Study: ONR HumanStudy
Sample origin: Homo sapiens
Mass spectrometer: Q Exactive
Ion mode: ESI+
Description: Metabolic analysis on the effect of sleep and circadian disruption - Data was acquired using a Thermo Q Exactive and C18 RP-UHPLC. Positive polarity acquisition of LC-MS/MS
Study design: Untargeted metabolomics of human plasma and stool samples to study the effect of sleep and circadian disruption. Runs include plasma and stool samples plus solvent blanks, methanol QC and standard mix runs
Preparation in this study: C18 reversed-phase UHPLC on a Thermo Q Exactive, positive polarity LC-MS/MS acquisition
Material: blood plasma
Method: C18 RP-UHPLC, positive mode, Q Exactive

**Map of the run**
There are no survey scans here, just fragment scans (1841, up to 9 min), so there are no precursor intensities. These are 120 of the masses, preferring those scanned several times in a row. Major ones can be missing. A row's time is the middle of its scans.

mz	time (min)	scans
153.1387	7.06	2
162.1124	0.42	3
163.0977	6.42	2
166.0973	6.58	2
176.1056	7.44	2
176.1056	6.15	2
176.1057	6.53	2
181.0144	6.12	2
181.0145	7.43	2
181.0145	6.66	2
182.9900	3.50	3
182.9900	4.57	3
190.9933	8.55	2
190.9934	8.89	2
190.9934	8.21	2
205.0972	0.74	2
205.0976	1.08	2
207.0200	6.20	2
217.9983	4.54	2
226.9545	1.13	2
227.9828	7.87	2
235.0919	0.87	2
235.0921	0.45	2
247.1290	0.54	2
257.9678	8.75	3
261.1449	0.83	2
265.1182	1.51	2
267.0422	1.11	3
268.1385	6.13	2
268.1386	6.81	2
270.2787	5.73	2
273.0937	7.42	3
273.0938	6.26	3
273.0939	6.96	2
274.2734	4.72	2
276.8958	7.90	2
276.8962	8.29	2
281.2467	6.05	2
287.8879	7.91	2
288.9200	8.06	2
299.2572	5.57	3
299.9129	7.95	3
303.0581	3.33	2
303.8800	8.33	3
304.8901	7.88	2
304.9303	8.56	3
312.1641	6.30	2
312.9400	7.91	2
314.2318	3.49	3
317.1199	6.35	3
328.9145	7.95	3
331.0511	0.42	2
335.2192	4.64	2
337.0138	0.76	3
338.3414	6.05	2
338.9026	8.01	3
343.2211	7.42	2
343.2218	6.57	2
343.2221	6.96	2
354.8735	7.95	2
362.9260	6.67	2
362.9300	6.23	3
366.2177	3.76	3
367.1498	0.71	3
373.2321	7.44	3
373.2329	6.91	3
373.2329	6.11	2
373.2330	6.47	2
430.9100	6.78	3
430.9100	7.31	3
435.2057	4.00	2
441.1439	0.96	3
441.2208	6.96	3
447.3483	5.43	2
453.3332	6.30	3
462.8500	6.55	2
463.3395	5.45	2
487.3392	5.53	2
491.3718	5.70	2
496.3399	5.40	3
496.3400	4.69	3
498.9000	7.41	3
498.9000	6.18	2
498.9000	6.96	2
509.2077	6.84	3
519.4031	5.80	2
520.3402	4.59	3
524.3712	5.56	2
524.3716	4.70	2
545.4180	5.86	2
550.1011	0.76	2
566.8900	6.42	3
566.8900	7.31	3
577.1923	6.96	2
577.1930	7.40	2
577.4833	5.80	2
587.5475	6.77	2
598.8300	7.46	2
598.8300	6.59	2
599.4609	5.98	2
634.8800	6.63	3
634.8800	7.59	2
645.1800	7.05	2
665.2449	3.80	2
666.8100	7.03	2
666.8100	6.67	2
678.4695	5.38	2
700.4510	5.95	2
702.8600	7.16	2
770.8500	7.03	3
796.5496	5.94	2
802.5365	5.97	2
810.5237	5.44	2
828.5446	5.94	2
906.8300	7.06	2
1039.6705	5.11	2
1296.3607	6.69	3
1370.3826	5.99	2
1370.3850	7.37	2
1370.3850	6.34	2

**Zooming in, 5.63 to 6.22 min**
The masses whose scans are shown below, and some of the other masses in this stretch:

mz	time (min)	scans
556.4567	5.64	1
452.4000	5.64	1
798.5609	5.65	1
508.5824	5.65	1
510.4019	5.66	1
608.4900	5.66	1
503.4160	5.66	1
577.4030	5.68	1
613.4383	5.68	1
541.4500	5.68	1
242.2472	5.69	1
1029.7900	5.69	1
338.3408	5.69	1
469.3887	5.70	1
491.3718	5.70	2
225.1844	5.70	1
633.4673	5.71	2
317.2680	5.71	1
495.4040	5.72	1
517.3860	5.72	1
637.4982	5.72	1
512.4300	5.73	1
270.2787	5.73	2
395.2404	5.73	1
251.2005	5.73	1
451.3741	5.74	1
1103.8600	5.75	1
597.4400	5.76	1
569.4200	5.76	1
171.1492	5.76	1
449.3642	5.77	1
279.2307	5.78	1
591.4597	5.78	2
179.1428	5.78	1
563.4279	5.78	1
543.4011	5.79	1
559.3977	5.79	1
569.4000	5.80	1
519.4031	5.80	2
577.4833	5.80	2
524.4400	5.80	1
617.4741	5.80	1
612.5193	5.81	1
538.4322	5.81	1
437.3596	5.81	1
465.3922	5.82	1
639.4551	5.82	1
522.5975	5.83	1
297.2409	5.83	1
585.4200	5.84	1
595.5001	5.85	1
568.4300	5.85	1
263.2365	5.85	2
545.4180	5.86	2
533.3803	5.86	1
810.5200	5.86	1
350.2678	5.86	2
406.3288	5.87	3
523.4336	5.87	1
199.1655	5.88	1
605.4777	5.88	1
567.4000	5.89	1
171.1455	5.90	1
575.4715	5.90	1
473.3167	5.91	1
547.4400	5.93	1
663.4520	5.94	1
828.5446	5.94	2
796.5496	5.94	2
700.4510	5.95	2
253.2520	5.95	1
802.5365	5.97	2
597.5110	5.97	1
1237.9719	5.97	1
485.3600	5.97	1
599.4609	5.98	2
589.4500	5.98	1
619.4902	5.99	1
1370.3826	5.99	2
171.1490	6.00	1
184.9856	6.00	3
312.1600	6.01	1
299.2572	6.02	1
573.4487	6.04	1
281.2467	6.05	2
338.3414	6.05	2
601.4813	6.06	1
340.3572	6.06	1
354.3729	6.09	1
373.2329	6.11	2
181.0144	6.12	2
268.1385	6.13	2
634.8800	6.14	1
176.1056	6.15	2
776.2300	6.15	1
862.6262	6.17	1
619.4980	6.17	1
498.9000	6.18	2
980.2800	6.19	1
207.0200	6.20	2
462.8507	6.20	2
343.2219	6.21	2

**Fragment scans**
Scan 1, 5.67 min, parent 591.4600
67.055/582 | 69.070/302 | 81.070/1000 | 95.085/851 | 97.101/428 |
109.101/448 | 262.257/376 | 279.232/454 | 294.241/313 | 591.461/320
Best ion formula, uncertain: C36H63O6+. This scan alone may not settle the call. (p = 0.70).
Annotated peaks:
67.055: C5H7+
69.070: C5H9+
81.070: C6H9+
95.085: C7H11+
97.101: C7H13+
109.101: C8H13+
279.232: C18H31O2+
591.461: precursor

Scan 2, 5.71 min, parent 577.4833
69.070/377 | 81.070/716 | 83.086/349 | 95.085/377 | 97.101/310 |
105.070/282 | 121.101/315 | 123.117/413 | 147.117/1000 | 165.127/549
Tentatively the lipid FA 36:3;O4 (C36H66O6, [M+H-H2O]+). This scan alone may not settle the call. (p = 0.51).
Annotated peaks:
69.070: C5H9+
81.070: C6H9+
83.086: C6H11+
95.085: C7H11+
97.101: C7H13+
105.070: C8H9+
121.101: C9H13+
123.117: C9H15+
147.117: C11H15+
165.127: C11H17O+

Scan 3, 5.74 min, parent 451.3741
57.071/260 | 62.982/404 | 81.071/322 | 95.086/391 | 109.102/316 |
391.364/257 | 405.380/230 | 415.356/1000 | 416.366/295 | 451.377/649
Ion formula C28H51O4+; adduct and structure open. (p = 0.97).
Annotated peaks:
57.071: C4H9+
81.071: C6H9+
95.086: C7H11+
109.102: C8H13+
415.356: C28H47O2+
451.377: precursor

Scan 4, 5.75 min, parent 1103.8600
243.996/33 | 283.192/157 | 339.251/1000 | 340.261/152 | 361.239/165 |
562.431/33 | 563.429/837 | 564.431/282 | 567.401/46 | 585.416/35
Ion C64H120NaO12+, likely [2M+Na]+ of C32H60O6; structure open. This ion alone may not settle the call. (p = 0.81).
Annotated peaks:
283.192: C16H27O4+
361.239: C22H33O4+

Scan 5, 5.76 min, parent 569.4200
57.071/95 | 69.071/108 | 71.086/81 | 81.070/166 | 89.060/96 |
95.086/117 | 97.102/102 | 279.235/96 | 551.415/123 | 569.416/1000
Best ion formula, uncertain: C36H57O5+. (p = 0.73).
Annotated peaks:
57.071: C4H9+
69.071: C5H9+
71.086: C5H11+
81.070: C6H9+
95.086: C7H11+
97.102: C7H13+
569.416: precursor

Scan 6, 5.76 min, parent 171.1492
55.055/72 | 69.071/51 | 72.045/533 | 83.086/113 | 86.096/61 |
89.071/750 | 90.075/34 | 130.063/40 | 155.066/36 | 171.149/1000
Ion C9H19N2O+, likely [M+H]+ of C9H18N2O; structure open. (p = 0.88).
Annotated peaks:
55.055: C4H7+
69.071: C5H9+
72.045: C3H6NO+
83.086: C6H11+
86.096: C5H12N+
89.071: C3H9N2O+
171.149: precursor
Ranked candidates for C9H18N2O [M+H]+:
3-Cyclohexyl-1,1-dimethylurea, CN(C)C(=O)NC1CCCCC1 0.27
something else 0.73

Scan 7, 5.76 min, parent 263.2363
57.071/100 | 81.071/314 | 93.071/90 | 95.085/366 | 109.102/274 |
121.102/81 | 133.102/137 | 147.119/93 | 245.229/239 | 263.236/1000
Ion formula C18H31O+; adduct and structure open. (p = 1.00). Class: Fatty Acyls.
Annotated peaks:
57.071: C4H9+
81.071: C6H9+
93.071: C7H9+
95.085: C7H11+
109.102: C8H13+
121.102: C9H13+
133.102: C10H13+
263.236: precursor

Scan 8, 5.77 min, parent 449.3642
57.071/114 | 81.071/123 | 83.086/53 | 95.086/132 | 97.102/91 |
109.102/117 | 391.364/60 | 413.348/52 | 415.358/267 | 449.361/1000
Candidate ion formulas, none certain: C28H49O4+ 0.78; C25H53O4S+ 0.10. The first would be C28H48O4 as [M+H]+. Assuming C28H49O4+: peaks explained: 109.102 C8H13+, 97.102 C7H13+, 95.086 C7H11+, 83.086 C6H11+, 81.071 C6H9+, 57.071 C4H9+. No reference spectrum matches.

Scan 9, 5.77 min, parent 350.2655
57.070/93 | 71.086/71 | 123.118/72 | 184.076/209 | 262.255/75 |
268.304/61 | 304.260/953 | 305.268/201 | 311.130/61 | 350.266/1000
Losses from the precursor: CH2O2 to 304.260. Low-mass fragments fit 123.118 C9H15+, 71.086 C5H11+, 57.070 C4H9+. No confident formula. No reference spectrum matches.

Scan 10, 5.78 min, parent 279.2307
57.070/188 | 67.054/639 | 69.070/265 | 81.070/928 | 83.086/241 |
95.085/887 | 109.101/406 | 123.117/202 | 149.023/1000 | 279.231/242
Ion formula C18H31O2+; adduct and structure open. (p = 1.00). Class: Fatty Acyls.
Annotated peaks:
57.070: C4H9+
67.054: C5H7+
69.070: C5H9+
81.070: C6H9+
83.086: C6H11+
95.085: C7H11+
109.101: C8H13+
123.117: C9H15+
279.231: precursor

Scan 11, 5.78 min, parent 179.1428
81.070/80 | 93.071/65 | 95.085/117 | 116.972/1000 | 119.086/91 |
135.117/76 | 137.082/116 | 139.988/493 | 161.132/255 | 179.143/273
Best ion formula, uncertain: C12H19O+. This spectrum alone may not be enough to confirm it. Some main peaks are unassigned, so the spectrum may be mixed.

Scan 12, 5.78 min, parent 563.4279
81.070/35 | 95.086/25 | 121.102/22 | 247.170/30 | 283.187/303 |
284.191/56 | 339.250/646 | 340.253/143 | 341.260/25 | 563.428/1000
Appears at about the same time as scan 4, and the two masses fit one molecule, C32H60O6, as [2M+Na]+ there and [M+Na]+ here. So this ion is probably C32H60NaO6+.
Annotated peaks:
81.070: C6H9+
247.170: C16H23O2+
283.187: C14H28NaO4+
563.428: precursor

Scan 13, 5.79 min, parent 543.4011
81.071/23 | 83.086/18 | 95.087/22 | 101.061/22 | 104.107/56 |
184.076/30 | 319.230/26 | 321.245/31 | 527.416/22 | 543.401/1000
Low-mass fragments fit 104.107 C5H14NO+, 101.061 C5H9O2+, 95.087 C7H11+, 83.086 C6H11+, 81.071 C6H9+. No confident formula. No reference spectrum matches.

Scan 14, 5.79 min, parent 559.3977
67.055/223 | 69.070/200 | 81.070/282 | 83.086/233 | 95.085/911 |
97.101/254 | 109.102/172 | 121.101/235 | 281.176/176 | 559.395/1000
Best ion formula, uncertain: C32H56NaO6+. (p = 0.74).
Annotated peaks:
67.055: C5H7+
69.070: C5H9+
81.070: C6H9+
83.086: C6H11+
95.085: C7H11+
97.101: C7H13+
109.102: C8H13+
121.101: C9H13+
281.176: C16H25O4+
559.395: precursor

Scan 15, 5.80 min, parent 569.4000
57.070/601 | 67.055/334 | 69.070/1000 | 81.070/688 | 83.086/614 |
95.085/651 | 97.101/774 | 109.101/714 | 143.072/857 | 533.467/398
Low-mass fragments fit 109.101 C8H13+, 97.101 C7H13+, 95.085 C7H11+, 83.086 C6H11+, 81.070 C6H9+, 69.070 C5H9+, 67.055 C5H7+, 57.070 C4H9+. No confident formula. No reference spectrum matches.

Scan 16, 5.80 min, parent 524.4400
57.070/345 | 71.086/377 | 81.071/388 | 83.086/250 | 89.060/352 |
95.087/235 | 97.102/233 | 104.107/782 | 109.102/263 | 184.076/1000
Low-mass fragments fit 109.102 C8H13+, 104.107 C5H14NO+, 97.102 C7H13+, 95.087 C7H11+, 89.060 C4H9O2+, 83.086 C6H11+, 81.071 C6H9+, 71.086 C5H11+, 57.070 C4H9+. No confident formula. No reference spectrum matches.

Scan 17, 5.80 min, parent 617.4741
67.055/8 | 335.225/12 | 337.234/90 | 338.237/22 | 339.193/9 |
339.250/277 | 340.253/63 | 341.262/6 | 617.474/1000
Best ion formula, uncertain: C36H66NaO6+. (p = 0.68).
Annotated peaks:
337.234: C18H34NaO4+
339.250: C18H36NaO4+
617.474: precursor

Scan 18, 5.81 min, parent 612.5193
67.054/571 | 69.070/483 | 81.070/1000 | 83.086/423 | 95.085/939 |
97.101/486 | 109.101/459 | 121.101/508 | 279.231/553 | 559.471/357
Appears at about the same time as scan 2, and together they fit one molecule, C36H66O6, as [M+H-H2O]+ there and [M+NH4]+ here. Likely the lipid FA 36:3;O4 (C36H66O6, [M+NH4]+). (p = 0.82).
Annotated peaks:
67.054: C5H7+
69.070: C5H9+
81.070: C6H9+
83.086: C6H11+
95.085: C7H11+
97.101: C7H13+
109.101: C8H13+
121.101: C9H13+
279.231: C18H31O2+
559.471: C36H63O4+

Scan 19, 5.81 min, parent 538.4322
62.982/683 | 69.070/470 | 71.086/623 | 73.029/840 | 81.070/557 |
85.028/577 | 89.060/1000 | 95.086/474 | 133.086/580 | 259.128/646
Ion C28H60NO8+, likely [M+NH4]+ of C28H56O8; structure open. This scan alone may not settle the call. (p = 0.77).
Annotated peaks:
69.070: C5H9+
71.086: C5H11+
73.029: C3H5O2+
81.070: C6H9+
85.028: C4H5O2+
95.086: C7H11+
Ranked candidates for C28H56O8 [M+NH4]+:
CCCCCCCCCCCCCCCC(=O)OCCOCCOCCOCCOCCOCCO 0.11
something else 0.89

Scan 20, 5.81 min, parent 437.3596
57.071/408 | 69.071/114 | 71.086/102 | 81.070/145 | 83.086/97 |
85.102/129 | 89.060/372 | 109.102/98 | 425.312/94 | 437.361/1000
Low-mass fragments fit 109.102 C8H13+, 89.060 C4H9O2+, 85.102 C6H13+, 83.086 C6H11+, 81.070 C6H9+, 71.086 C5H11+, 69.071 C5H9+, 57.071 C4H9+. Candidate ion formulas, none certain: C27H49O4+ 0.40. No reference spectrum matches.

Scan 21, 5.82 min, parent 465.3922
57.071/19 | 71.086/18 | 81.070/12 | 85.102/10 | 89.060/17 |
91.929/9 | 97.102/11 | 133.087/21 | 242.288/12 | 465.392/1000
Ion C27H54NaO4+, likely [M+Na]+ of C27H54O4; structure open. (p = 0.86). Class: Fatty Acyls. This ion alone may not settle the call.
Annotated peaks:
57.071: C4H9+
71.086: C5H11+
81.070: C6H9+
85.102: C6H13+
97.102: C7H13+
465.392: precursor

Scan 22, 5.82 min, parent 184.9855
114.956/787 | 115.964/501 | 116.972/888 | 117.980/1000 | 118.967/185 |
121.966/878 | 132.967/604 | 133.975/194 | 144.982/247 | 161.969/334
Reads as inorganic or metal-containing ion. (p = 0.80)

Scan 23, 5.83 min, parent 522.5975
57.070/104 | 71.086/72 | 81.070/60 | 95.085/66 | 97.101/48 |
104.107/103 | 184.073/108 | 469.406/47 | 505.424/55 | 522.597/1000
Low-mass fragments fit 104.107 C5H14NO+, 97.101 C7H13+, 95.085 C7H11+, 81.070 C6H9+, 71.086 C5H11+, 57.070 C4H9+. No confident formula. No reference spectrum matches.

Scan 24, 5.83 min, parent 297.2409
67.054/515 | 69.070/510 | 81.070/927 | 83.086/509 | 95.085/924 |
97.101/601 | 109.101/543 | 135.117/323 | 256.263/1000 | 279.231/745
Ion formula C18H33O3+; adduct and structure open. (p = 1.00).
Annotated peaks:
67.054: C5H7+
69.070: C5H9+
81.070: C6H9+
83.086: C6H11+
95.085: C7H11+
97.101: C7H13+
109.101: C8H13+
135.117: C10H15+
279.231: C18H31O2+

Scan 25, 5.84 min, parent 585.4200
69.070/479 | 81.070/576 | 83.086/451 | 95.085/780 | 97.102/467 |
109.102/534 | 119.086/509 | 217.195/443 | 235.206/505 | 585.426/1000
Low-mass fragments fit 119.086 C9H11+, 109.102 C8H13+, 97.102 C7H13+, 95.085 C7H11+, 83.086 C6H11+, 81.070 C6H9+, 69.070 C5H9+. No confident formula. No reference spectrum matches.

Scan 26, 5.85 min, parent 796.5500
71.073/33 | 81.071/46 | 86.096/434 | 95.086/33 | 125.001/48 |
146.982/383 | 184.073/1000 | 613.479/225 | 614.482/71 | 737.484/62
Ion C44H79NO9P+, likely [M+H]+ of C44H78NO9P; structure open. (p = 0.84). Class: Glycerophospholipids.
Annotated peaks:
81.071: C6H9+
86.096: C5H12N+
125.001: C2H6O4P+
184.073: C5H15NO4P+

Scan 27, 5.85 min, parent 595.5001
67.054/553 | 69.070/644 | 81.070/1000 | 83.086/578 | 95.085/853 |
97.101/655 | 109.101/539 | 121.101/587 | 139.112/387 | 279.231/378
Low-mass fragments fit 121.101 C9H13+, 109.101 C8H13+, 97.101 C7H13+, 95.085 C7H11+, 83.086 C6H11+, 81.070 C6H9+, 69.070 C5H9+, 67.054 C5H7+. Candidate ion formulas, none certain: C35H67N2O5+ 0.29. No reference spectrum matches.

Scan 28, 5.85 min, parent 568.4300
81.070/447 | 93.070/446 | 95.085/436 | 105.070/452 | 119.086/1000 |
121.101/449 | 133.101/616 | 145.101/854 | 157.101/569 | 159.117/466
Low-mass fragments fit 159.117 C12H15+, 157.101 C12H13+, 145.101 C11H13+, 133.101 C10H13+, 121.101 C9H13+, 119.086 C9H11+, 105.070 C8H9+, 95.085 C7H11+, 93.070 C7H9+, 81.070 C6H9+. Candidate ion formulas, none certain: C31H58N3O6+ 0.11. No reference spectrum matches.

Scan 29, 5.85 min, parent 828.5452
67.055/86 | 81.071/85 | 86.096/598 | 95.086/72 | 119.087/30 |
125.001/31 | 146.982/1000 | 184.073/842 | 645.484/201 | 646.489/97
Ion C46H80NNaO8P+, likely [M+Na]+ of C46H80NO8P; structure open. (p = 0.83). Class: Glycerophospholipids.
Annotated peaks:
67.055: C5H7+
81.071: C6H9+
86.096: C5H12N+
95.086: C7H11+
146.982: C2H5NaO4P+

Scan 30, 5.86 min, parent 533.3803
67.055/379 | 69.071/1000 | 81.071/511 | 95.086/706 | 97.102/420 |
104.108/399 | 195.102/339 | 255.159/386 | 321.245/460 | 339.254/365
Ion C30H54NaO6+, likely [M+Na]+ of C30H54O6; structure open. This ion alone may not settle the call. (p = 0.85).
Annotated peaks:
67.055: C5H7+
69.071: C5H9+
81.071: C6H9+
95.086: C7H11+
97.102: C7H13+
195.102: C11H15O3+
321.245: C20H33O3+
339.254: C20H35O4+

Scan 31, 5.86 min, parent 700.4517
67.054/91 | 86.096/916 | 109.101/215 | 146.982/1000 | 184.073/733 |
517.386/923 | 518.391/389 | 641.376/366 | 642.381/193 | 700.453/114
Tentatively the lipid PC 27:1;O (C35H68NO9P, [M+Na]+). (p = 0.61).
Annotated peaks:
67.054: C5H7+
86.096: C5H12N+
109.101: C8H13+
146.982: C2H5NaO4P+
641.376: C32H59NaO9P+
700.453: precursor

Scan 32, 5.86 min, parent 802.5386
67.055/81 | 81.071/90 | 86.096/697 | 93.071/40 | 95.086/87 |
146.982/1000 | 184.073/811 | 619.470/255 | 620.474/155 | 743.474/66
Ion formula C44H78NNaO8P+; adduct and structure open. (p = 0.97). Class: Glycerophospholipids.
Annotated peaks:
67.055: C5H7+
81.071: C6H9+
86.096: C5H12N+
95.086: C7H11+
146.982: C2H5NaO4P+
620.474: C35H68NNaO4P+

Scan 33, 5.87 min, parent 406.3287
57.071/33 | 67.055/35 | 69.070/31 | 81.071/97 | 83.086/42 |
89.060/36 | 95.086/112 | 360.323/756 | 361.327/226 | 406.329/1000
Best ion formula, uncertain: C25H44NO3+. This scan alone may not settle the call. (p = 0.77).
Annotated peaks:
57.071: C4H9+
67.055: C5H7+
69.070: C5H9+
81.071: C6H9+
83.086: C6H11+
95.086: C7H11+
360.323: C24H42NO+
406.329: precursor
Ranked candidates for C25H43NO3 [M+H]+:
2-amino-3-(4-hexadecoxyphenyl)propanoic acid, CCCCCCCCCCCCCCCCOc1ccc(CC(N)C(=O)O)cc1 0.14
2-(hexadecylamino)-3-(4-hydroxyphenyl)propanoic acid, CCCCCCCCCCCCCCCCNC(Cc1ccc(O)cc1)C(=O)O 0.07
something else 0.79

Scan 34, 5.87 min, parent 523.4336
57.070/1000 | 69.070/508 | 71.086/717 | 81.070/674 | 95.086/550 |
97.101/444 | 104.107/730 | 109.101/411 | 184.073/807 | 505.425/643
Losses from the precursor: H2O to 505.425. Low-mass fragments fit 109.101 C8H13+, 104.107 C5H14NO+, 97.101 C7H13+, 95.086 C7H11+, 81.070 C6H9+, 71.086 C5H11+, 69.070 C5H9+, 57.070 C4H9+. No confident formula. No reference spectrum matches.

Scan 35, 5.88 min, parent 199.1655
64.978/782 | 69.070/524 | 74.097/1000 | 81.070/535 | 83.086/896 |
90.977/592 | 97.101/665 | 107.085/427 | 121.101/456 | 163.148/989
No confident formula. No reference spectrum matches.

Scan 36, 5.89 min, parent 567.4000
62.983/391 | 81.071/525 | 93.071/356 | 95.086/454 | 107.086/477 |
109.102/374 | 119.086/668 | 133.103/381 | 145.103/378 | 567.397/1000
Low-mass fragments fit 119.086 C9H11+, 109.102 C8H13+, 107.086 C8H11+, 95.086 C7H11+, 93.071 C7H9+, 81.071 C6H9+. No confident formula. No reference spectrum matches.

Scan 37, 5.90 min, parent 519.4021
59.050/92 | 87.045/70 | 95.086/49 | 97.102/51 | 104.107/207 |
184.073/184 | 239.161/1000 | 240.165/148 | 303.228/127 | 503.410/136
Low-mass fragments fit 104.107 C5H14NO+, 97.102 C7H13+, 87.045 C4H7O2+, 59.050 C3H7O+. No confident formula. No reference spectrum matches.

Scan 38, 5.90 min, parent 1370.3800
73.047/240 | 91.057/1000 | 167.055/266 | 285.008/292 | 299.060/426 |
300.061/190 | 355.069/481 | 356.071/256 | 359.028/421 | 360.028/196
Reads as siloxane background ion. (p = 0.95)

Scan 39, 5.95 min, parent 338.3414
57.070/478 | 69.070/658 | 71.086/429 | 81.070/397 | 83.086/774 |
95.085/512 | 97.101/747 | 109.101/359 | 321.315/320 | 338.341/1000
Ion C22H44NO+, likely [M+H]+ of C22H43NO; structure open. (p = 0.93). Class: Fatty Acyls.
Annotated peaks:
57.070: C4H9+
69.070: C5H9+
71.086: C5H11+
81.070: C6H9+
83.086: C6H11+
95.085: C7H11+
97.101: C7H13+
109.101: C8H13+
321.315: C22H41O+
338.341: precursor

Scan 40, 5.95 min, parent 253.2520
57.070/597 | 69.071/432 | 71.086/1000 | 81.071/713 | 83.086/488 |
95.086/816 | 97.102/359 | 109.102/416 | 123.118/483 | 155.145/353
Ion formula C17H33O+; adduct and structure open. (p = 1.00). Class: Fatty Acyls.
Annotated peaks:
57.070: C4H9+
69.071: C5H9+
71.086: C5H11+
81.071: C6H9+
83.086: C6H11+
95.086: C7H11+
97.102: C7H13+
109.102: C8H13+

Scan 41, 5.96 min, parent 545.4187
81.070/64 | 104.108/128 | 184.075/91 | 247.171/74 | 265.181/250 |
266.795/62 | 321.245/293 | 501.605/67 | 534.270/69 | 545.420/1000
Low-mass fragments fit 104.108 C5H14NO+, 81.070 C6H9+. No confident formula. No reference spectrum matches.

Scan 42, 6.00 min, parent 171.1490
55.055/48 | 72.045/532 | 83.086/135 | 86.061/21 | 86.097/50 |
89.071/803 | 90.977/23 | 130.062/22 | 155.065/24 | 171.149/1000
Ion C9H19N2O+, likely [M+H]+ of C9H18N2O; structure open. (p = 0.89).
Annotated peaks:
55.055: C4H7+
72.045: C3H6NO+
83.086: C6H11+
86.097: C5H12N+
89.071: C3H9N2O+
171.149: precursor
Ranked candidates for C9H18N2O [M+H]+:
3-Cyclohexyl-1,1-dimethylurea, CN(C)C(=O)NC1CCCCC1 0.28
something else 0.72

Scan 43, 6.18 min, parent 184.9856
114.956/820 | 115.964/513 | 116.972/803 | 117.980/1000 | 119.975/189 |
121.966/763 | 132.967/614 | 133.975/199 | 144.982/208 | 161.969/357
Reads as inorganic or metal-containing ion. (p = 0.80)

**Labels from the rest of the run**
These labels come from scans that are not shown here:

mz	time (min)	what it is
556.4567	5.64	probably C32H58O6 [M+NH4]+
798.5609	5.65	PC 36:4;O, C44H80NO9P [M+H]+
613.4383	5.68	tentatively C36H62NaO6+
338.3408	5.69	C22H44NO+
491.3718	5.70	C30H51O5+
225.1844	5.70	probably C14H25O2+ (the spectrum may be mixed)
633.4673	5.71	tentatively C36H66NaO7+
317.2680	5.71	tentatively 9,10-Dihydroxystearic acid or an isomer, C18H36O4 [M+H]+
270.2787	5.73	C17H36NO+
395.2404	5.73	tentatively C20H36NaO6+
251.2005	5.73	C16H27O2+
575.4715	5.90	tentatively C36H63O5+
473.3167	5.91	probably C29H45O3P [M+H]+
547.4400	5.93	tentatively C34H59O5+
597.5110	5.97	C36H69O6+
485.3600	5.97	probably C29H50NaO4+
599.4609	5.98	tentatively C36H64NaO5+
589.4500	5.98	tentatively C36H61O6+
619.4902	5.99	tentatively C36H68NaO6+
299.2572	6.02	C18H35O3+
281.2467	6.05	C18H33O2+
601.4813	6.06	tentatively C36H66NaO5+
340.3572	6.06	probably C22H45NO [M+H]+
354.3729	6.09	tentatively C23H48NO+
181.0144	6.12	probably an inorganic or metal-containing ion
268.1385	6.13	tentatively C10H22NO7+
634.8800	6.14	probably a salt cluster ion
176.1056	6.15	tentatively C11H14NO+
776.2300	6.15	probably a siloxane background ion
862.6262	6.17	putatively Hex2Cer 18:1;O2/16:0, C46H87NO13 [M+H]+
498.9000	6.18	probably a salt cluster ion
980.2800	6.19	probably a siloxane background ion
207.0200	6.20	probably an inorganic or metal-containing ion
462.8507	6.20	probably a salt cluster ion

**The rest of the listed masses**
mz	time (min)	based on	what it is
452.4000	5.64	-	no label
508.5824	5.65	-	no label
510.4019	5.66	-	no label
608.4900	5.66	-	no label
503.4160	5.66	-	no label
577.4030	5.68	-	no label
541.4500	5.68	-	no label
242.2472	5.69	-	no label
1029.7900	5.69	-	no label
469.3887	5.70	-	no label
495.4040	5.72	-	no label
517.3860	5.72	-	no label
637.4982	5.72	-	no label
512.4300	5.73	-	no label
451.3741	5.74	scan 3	C28H51O4+
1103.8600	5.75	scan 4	probably C32H60O6 [2M+Na]+
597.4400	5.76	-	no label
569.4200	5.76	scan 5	tentatively C36H57O5+
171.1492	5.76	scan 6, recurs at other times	probably C9H18N2O [M+H]+ (perhaps background, or a peak's tail)
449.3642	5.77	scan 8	no label
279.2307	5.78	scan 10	C18H31O2+
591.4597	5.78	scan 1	tentatively C36H63O6+
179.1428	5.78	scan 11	tentatively C12H19O+ (the spectrum may be mixed)
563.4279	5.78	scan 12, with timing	probably [M+Na]+ of the molecule that gives 1103.8600 (C32H60O6)
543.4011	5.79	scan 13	no label
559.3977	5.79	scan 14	tentatively C32H56NaO6+
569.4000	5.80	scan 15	no label
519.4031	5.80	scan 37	no label
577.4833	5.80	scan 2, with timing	probably [M+H-H2O]+ of the molecule that gives 612.5193 (likely FA 36:3;O4)
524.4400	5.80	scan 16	no label
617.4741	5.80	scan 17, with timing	probably [M+Na]+ of the molecule that gives 612.5193 (likely FA 36:3;O4)
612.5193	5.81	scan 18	likely FA 36:3;O4, C36H66O6 [M+NH4]+
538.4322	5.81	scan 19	probably C28H56O8 [M+NH4]+
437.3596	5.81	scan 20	no label
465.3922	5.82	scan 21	probably C27H54O4 [M+Na]+
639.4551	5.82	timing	probably [M+2Na-H]+ of the molecule that gives 612.5193 (likely FA 36:3;O4)
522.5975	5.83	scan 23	no label
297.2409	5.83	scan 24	C18H33O3+
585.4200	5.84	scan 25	no label
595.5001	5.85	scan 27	no label
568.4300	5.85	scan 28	no label
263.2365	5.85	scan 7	C18H31O+
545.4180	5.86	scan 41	no label
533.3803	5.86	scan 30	probably C30H54O6 [M+Na]+
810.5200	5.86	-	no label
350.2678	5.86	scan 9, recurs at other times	no label (perhaps background, or a peak's tail)
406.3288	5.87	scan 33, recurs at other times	tentatively C25H44NO3+ (perhaps background, or a peak's tail)
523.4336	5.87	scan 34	no label
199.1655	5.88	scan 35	no label
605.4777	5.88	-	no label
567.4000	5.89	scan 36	no label
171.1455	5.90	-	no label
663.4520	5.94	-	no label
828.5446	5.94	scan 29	probably C46H80NO8P [M+Na]+
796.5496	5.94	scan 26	probably C44H78NO9P [M+H]+
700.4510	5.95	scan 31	tentatively PC 27:1;O, C35H68NO9P [M+Na]+
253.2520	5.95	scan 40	C17H33O+
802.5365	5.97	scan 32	C44H78NNaO8P+
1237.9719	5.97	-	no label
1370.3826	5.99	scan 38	probably a siloxane background ion
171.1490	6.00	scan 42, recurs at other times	probably C9H18N2O [M+H]+ (perhaps background, or a peak's tail)
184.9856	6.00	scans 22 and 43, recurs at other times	probably an inorganic or metal-containing ion (perhaps background, or a peak's tail)
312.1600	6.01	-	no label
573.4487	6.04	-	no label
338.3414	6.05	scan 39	probably C22H43NO [M+H]+
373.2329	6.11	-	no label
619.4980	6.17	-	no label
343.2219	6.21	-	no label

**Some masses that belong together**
- At 5.75 min, 2 masses probably come from one molecule, C32H60O6: 1103.8600 [2M+Na]+ and 563.4279 [M+Na]+.
- At 5.81 min, 4 masses probably come from one molecule, likely FA 36:3;O4 (C36H66O6): 612.5193 [M+NH4]+, 617.4741 [M+Na]+, 577.4833 [M+H-H2O]+ and 639.4551 [M+2Na-H]+.